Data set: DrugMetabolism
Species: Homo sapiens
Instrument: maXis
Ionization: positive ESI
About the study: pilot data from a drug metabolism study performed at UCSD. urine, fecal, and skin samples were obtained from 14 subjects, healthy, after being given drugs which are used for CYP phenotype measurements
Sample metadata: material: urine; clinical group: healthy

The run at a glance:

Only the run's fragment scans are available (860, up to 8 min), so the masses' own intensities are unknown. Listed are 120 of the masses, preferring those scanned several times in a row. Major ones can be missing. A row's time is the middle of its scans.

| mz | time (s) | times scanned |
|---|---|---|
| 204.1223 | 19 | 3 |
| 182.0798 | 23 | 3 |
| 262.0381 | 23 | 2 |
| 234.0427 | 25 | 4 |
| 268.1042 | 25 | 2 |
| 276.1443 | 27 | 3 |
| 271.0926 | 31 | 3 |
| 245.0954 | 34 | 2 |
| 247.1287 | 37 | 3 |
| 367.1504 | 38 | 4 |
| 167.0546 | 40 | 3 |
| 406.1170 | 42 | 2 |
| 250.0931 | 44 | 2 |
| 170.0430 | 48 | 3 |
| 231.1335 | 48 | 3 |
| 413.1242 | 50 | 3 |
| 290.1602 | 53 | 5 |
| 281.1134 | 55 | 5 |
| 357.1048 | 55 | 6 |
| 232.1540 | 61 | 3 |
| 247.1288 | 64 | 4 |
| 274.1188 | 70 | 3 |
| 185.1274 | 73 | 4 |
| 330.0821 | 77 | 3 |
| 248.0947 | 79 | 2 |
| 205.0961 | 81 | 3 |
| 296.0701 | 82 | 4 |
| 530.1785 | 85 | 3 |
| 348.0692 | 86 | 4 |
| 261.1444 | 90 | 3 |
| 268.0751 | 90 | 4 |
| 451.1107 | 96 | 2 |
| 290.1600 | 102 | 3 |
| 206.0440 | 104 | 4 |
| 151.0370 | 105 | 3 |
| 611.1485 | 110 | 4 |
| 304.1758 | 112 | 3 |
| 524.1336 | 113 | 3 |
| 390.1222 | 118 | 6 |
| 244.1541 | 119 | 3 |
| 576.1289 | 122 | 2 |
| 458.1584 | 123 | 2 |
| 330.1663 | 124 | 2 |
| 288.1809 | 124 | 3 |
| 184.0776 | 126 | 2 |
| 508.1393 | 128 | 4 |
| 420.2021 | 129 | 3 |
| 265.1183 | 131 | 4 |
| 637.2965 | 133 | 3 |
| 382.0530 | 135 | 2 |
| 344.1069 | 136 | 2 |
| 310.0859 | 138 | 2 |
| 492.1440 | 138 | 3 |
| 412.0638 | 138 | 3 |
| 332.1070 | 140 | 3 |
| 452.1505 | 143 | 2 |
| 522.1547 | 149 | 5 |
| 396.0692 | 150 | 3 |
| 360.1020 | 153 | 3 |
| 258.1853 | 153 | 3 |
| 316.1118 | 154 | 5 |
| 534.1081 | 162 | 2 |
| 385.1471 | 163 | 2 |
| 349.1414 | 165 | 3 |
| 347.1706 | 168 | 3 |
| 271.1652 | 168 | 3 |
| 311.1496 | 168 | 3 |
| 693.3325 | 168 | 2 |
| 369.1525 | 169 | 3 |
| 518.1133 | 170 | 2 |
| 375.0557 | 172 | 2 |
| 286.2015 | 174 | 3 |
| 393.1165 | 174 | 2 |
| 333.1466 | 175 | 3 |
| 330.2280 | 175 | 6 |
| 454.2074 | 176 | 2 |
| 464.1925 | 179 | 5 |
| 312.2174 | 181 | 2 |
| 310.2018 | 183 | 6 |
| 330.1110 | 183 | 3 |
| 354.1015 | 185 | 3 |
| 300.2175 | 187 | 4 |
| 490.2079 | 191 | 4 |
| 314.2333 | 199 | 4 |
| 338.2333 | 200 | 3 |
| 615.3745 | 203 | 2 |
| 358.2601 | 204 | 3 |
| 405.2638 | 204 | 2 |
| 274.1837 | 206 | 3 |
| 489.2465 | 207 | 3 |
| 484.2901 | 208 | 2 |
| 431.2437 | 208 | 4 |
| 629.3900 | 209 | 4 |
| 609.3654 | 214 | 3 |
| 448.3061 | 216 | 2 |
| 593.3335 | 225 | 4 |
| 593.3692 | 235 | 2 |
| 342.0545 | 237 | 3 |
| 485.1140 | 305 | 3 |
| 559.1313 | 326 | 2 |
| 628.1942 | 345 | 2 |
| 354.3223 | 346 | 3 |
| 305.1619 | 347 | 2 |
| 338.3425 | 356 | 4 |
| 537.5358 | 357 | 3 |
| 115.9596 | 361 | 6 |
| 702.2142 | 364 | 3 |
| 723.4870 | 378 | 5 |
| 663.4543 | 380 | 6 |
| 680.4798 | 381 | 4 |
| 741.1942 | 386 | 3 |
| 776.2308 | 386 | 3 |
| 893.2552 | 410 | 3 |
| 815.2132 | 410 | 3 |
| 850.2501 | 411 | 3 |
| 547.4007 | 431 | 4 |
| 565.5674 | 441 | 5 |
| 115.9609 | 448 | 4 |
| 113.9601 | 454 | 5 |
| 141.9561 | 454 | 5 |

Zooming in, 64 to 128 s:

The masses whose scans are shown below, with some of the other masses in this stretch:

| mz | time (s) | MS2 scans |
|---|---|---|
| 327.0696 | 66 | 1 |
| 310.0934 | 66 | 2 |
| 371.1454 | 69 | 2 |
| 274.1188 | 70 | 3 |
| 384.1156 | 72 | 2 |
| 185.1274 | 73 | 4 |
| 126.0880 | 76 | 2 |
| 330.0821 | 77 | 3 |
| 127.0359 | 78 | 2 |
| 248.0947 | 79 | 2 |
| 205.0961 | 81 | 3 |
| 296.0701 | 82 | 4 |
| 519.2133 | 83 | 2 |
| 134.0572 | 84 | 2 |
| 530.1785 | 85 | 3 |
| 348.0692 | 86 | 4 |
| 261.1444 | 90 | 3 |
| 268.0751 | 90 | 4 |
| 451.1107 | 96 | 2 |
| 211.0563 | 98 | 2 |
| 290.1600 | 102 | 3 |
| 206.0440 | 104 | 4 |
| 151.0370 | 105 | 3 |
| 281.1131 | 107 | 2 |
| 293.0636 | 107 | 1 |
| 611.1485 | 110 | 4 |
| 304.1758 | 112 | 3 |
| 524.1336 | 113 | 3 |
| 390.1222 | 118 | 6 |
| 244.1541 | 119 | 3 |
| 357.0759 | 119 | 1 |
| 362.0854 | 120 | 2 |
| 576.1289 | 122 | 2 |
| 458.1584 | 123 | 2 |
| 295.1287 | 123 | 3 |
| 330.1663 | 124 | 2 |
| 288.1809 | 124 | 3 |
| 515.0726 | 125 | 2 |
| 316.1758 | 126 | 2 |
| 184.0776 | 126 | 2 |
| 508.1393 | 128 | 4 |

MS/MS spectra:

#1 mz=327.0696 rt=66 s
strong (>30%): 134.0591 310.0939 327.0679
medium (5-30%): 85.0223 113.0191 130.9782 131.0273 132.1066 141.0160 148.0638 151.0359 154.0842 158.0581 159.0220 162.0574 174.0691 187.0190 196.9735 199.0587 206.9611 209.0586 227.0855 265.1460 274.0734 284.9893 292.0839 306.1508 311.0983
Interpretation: The ion is C12H16NaO9+. This scan alone may not settle the call. Much of the strong signal is not assigned to this ion.

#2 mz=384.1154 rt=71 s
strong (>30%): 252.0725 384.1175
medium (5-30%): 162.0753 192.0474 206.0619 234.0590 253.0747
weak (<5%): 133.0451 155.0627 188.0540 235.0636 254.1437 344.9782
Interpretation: C14H17N5O8, [M+H]+: S-N6-succinyladenosine or an isomer (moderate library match). O=C(O)CC(Nc1ncnc2c1ncn2C1OC(CO)C(O)C1O)C(=O)O.
Annotated peaks:
  188.0540 = C7H10NO5+
  234.0590 = C8H12NO7+
  252.0725 = C9H10N5O4+
  384.1175 = C14H18N5O8+ (precursor)

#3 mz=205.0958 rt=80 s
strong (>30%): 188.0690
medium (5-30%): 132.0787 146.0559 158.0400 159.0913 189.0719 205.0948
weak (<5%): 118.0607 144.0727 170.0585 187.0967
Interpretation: [M+H]+, C11H12N2O2, NC(Cc1c[nH]c2ccccc12)C(=O)O, Tryptophan [level 2] Could also be O=C(O)CNCc1c[nH]c2ccccc12. (Organoheterocyclic compounds > Indoles and derivatives).
Annotated peaks:
  159.0913 = C10H11N2+
  170.0585 = C11H8NO+
  188.0690 = C11H10NO2+
  205.0948 = C11H13N2O2+ (precursor)

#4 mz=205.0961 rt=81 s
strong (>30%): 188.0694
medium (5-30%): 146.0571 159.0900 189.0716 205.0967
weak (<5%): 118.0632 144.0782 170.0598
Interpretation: Neutral formula C11H12N2O2 ([M+H]+); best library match Tryptophan, SMILES NC(Cc1c[nH]c2ccccc12)C(=O)O. Alternative with the same formula: O=C(O)CNCc1c[nH]c2ccccc12. Belongs to Indoles and derivatives.
Annotated peaks:
  118.0632 = C8H8N+
  159.0900 = C10H11N2+
  170.0598 = C11H8NO+
  188.0694 = C11H10NO2+
  205.0967 = C11H13N2O2+ (precursor)

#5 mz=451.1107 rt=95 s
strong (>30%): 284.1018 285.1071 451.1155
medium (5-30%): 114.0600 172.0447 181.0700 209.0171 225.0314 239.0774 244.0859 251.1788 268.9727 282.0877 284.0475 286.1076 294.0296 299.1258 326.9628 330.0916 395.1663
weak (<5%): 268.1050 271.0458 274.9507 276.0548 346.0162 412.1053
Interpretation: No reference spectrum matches. Candidate ion formulas, none certain: C16H24N2O11P+ 0.17; C21H20N2NaO8+ 0.16.

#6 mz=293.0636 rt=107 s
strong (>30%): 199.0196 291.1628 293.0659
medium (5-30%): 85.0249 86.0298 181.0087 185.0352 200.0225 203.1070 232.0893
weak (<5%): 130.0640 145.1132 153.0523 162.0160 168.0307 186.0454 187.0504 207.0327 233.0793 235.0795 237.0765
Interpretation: The ion is C12H14NaO7+.

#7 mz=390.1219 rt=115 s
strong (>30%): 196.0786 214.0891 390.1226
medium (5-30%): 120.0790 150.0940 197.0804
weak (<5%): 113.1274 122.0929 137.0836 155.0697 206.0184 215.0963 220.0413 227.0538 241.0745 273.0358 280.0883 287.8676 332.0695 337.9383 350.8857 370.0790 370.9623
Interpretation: Ion C16H24NO8S+, likely [M]+ of C16H24NO8S; structure open. This scan alone may not settle the call.
Annotated peaks:
  120.0790 = C8H10N+
  150.0940 = C6H16NOS+
  196.0786 = C10H14NOS+
  214.0891 = C10H16NO2S+
  227.0538 = C10H11O6+
  241.0745 = C8H17O6S+
  390.1226 = C16H24NO8S+ (precursor)
Chance of each structure for C16H24NO8S [M]+:
  12% COc1cc(C=CC(=O)OCC[N+](C)(C)C)cc(OC)c1OS(=O)(=O)O (in silico)
  88% other

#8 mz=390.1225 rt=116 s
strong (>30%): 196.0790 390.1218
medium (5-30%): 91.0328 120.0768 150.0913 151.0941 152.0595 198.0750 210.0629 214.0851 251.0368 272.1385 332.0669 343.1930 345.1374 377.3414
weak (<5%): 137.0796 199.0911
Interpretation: Ion C16H24NO8S+, likely [M]+ of C16H24NO8S; structure open. This scan alone may not settle the call.
Annotated peaks:
  137.0796 = C5H13O4+
  150.0913 = C9H12NO+
  198.0750 = C9H12NO4+
  214.0851 = C13H12NO2+
  390.1218 = C16H24NO8S+ (precursor)
Chance of each structure for C16H24NO8S [M]+:
  12% COc1cc(C=CC(=O)OCC[N+](C)(C)C)cc(OC)c1OS(=O)(=O)O (in silico)
  88% other

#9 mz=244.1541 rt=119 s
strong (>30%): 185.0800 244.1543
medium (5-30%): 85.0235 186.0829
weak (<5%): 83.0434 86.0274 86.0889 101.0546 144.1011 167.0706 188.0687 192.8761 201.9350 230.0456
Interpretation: The ion is C12H22NO4+. Likely class: Fatty Acyls.
Annotated peaks:
  144.1011 = C7H14NO2+
  185.0800 = C9H13O4+
  244.1543 = C12H22NO4+ (precursor)

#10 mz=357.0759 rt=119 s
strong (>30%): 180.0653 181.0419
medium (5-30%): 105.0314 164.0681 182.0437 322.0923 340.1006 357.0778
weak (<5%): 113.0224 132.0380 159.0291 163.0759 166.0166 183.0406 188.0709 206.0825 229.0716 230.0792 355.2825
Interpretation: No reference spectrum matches. Formula: undetermined. Mass differences fit C6H8O6 to 181.0419.

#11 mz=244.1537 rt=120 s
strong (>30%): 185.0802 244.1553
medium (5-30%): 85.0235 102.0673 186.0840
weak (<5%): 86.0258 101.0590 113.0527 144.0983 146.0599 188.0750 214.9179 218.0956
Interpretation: The ion is C12H22NO4+. Likely class: Fatty Acyls.
Annotated peaks:
  101.0590 = C5H9O2+
  146.0599 = C9H8NO+
  185.0802 = C9H13O4+
  244.1553 = C12H22NO4+ (precursor)

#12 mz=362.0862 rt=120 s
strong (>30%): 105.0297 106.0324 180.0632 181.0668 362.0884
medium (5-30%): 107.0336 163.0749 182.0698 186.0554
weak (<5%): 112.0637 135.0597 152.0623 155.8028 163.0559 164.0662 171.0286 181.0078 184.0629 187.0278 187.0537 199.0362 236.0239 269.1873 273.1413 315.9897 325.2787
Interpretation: Best ion formula, uncertain: C15H17NNaO8+. This ion alone may not settle the call.
Annotated peaks:
  105.0297 = C5H6NaO+
  163.0749 = C10H11O2+
  186.0554 = C11H8NO2+

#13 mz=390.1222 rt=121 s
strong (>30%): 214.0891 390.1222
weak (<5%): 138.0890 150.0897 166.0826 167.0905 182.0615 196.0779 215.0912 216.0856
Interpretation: Ion C16H24NO8S+, likely [M]+ of C16H24NO8S; structure open. Likely class: Cinnamic acids and derivatives. This scan alone may not settle the call.
Annotated peaks:
  150.0897 = C9H12NO+
  196.0779 = C10H14NOS+
  214.0891 = C10H16NO2S+
  390.1222 = C16H24NO8S+ (precursor)
Chance of each structure for C16H24NO8S [M]+:
  12% COc1cc(C=CC(=O)OCC[N+](C)(C)C)cc(OC)c1OS(=O)(=O)O (in silico)
  88% other

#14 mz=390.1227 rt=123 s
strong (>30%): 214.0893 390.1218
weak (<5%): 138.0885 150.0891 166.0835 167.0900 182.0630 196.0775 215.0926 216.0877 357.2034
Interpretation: Ion C16H24NO8S+, likely [M]+ of C16H24NO8S; structure open. Likely class: Cinnamic acids and derivatives. This scan alone may not settle the call.
Annotated peaks:
  196.0775 = C10H14NOS+
  214.0893 = C10H16NO2S+
  390.1218 = C16H24NO8S+ (precursor)
Chance of each structure for C16H24NO8S [M]+:
  12% COc1cc(C=CC(=O)OCC[N+](C)(C)C)cc(OC)c1OS(=O)(=O)O (in silico)
  88% other

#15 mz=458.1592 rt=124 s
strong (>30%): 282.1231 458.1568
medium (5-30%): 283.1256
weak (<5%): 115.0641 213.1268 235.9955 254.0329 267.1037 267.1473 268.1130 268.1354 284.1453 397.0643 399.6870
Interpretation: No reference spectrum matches. Candidate ion formulas, none certain: C19H28N3O8S+ 0.12.

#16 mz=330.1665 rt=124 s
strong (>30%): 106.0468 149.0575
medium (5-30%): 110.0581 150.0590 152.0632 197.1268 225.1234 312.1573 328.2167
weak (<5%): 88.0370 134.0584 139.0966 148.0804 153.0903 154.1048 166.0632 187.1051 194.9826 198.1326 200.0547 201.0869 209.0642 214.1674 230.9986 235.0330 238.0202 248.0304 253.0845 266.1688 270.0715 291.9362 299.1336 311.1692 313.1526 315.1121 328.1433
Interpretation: Best ion formula, uncertain: C14H24N3O6+. This ion alone may not settle the call.
Annotated peaks:
  197.1268 = C10H17N2O2+
  225.1234 = C11H17N2O3+

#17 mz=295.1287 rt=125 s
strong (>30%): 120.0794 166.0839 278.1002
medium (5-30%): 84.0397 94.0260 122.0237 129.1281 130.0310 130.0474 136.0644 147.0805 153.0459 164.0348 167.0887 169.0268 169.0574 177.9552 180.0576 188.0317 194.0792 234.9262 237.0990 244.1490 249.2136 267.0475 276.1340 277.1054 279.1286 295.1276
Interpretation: Tentatively Glutamylphenylalanine, NC(CCC(=O)NC(Cc1ccccc1)C(=O)O)C(=O)O (C14H18N2O5, [M+H]+). Likely class: Carboxylic acids and derivatives.
Annotated peaks:
  120.0794 = C8H10N+
  122.0237 = C6H4NO2+
  147.0805 = C10H11O+
  164.0348 = C8H6NO3+
  194.0792 = C10H12NO3+
  278.1002 = C14H16NO5+
  295.1276 = C14H19N2O5+ (precursor)
Chance of each structure for C14H18N2O5 [M+H]+:
  56% Glutamylphenylalanine, NC(CCC(=O)NC(Cc1ccccc1)C(=O)O)C(=O)O
  44% other

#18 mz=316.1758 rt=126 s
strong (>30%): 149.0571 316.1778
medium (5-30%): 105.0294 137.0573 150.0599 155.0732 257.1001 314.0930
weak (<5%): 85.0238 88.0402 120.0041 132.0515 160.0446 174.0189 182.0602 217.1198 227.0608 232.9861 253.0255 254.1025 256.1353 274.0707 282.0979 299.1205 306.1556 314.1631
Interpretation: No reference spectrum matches. Formula: undetermined. Mass differences fit C3H9N to 257.1001.

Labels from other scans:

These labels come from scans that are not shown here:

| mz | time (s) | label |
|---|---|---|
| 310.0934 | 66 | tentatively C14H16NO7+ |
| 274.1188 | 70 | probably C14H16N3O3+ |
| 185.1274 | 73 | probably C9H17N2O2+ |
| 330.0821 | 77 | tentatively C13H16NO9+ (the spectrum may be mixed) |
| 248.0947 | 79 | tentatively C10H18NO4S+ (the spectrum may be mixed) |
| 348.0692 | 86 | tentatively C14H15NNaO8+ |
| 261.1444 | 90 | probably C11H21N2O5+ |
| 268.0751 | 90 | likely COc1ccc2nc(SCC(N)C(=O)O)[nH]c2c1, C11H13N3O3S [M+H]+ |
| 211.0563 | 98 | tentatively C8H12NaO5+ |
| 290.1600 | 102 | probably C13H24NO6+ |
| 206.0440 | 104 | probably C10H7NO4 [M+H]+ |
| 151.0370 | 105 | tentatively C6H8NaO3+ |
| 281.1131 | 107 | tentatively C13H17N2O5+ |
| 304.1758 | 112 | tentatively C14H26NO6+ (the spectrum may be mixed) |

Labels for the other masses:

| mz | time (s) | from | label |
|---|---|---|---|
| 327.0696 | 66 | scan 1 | probably C12H16NaO9+ (the spectrum may be mixed) |
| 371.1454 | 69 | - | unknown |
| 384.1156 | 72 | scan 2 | tentatively S-N6-succinyladenosine or an isomer, C14H17N5O8 [M+H]+ |
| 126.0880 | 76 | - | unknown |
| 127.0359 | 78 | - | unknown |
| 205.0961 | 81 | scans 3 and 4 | putatively Tryptophan or an isomer, C11H12N2O2 [M+H]+ |
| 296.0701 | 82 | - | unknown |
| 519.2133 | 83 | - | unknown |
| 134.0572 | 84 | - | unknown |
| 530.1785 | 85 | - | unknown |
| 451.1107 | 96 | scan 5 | unknown |
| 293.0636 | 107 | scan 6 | probably C12H14NaO7+ |
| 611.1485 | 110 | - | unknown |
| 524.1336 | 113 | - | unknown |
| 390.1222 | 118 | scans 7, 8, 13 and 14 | probably C16H24NO8S [M]+ |
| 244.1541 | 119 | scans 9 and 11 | C12H22NO4+ |
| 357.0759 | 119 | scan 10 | unknown |
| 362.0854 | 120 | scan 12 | tentatively C15H17NNaO8+ |
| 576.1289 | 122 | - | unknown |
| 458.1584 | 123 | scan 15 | unknown |
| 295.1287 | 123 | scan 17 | tentatively Glutamylphenylalanine, C14H18N2O5 [M+H]+ |
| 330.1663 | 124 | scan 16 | tentatively C14H24N3O6+ |
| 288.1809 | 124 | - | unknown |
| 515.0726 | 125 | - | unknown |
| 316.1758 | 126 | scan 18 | unknown |
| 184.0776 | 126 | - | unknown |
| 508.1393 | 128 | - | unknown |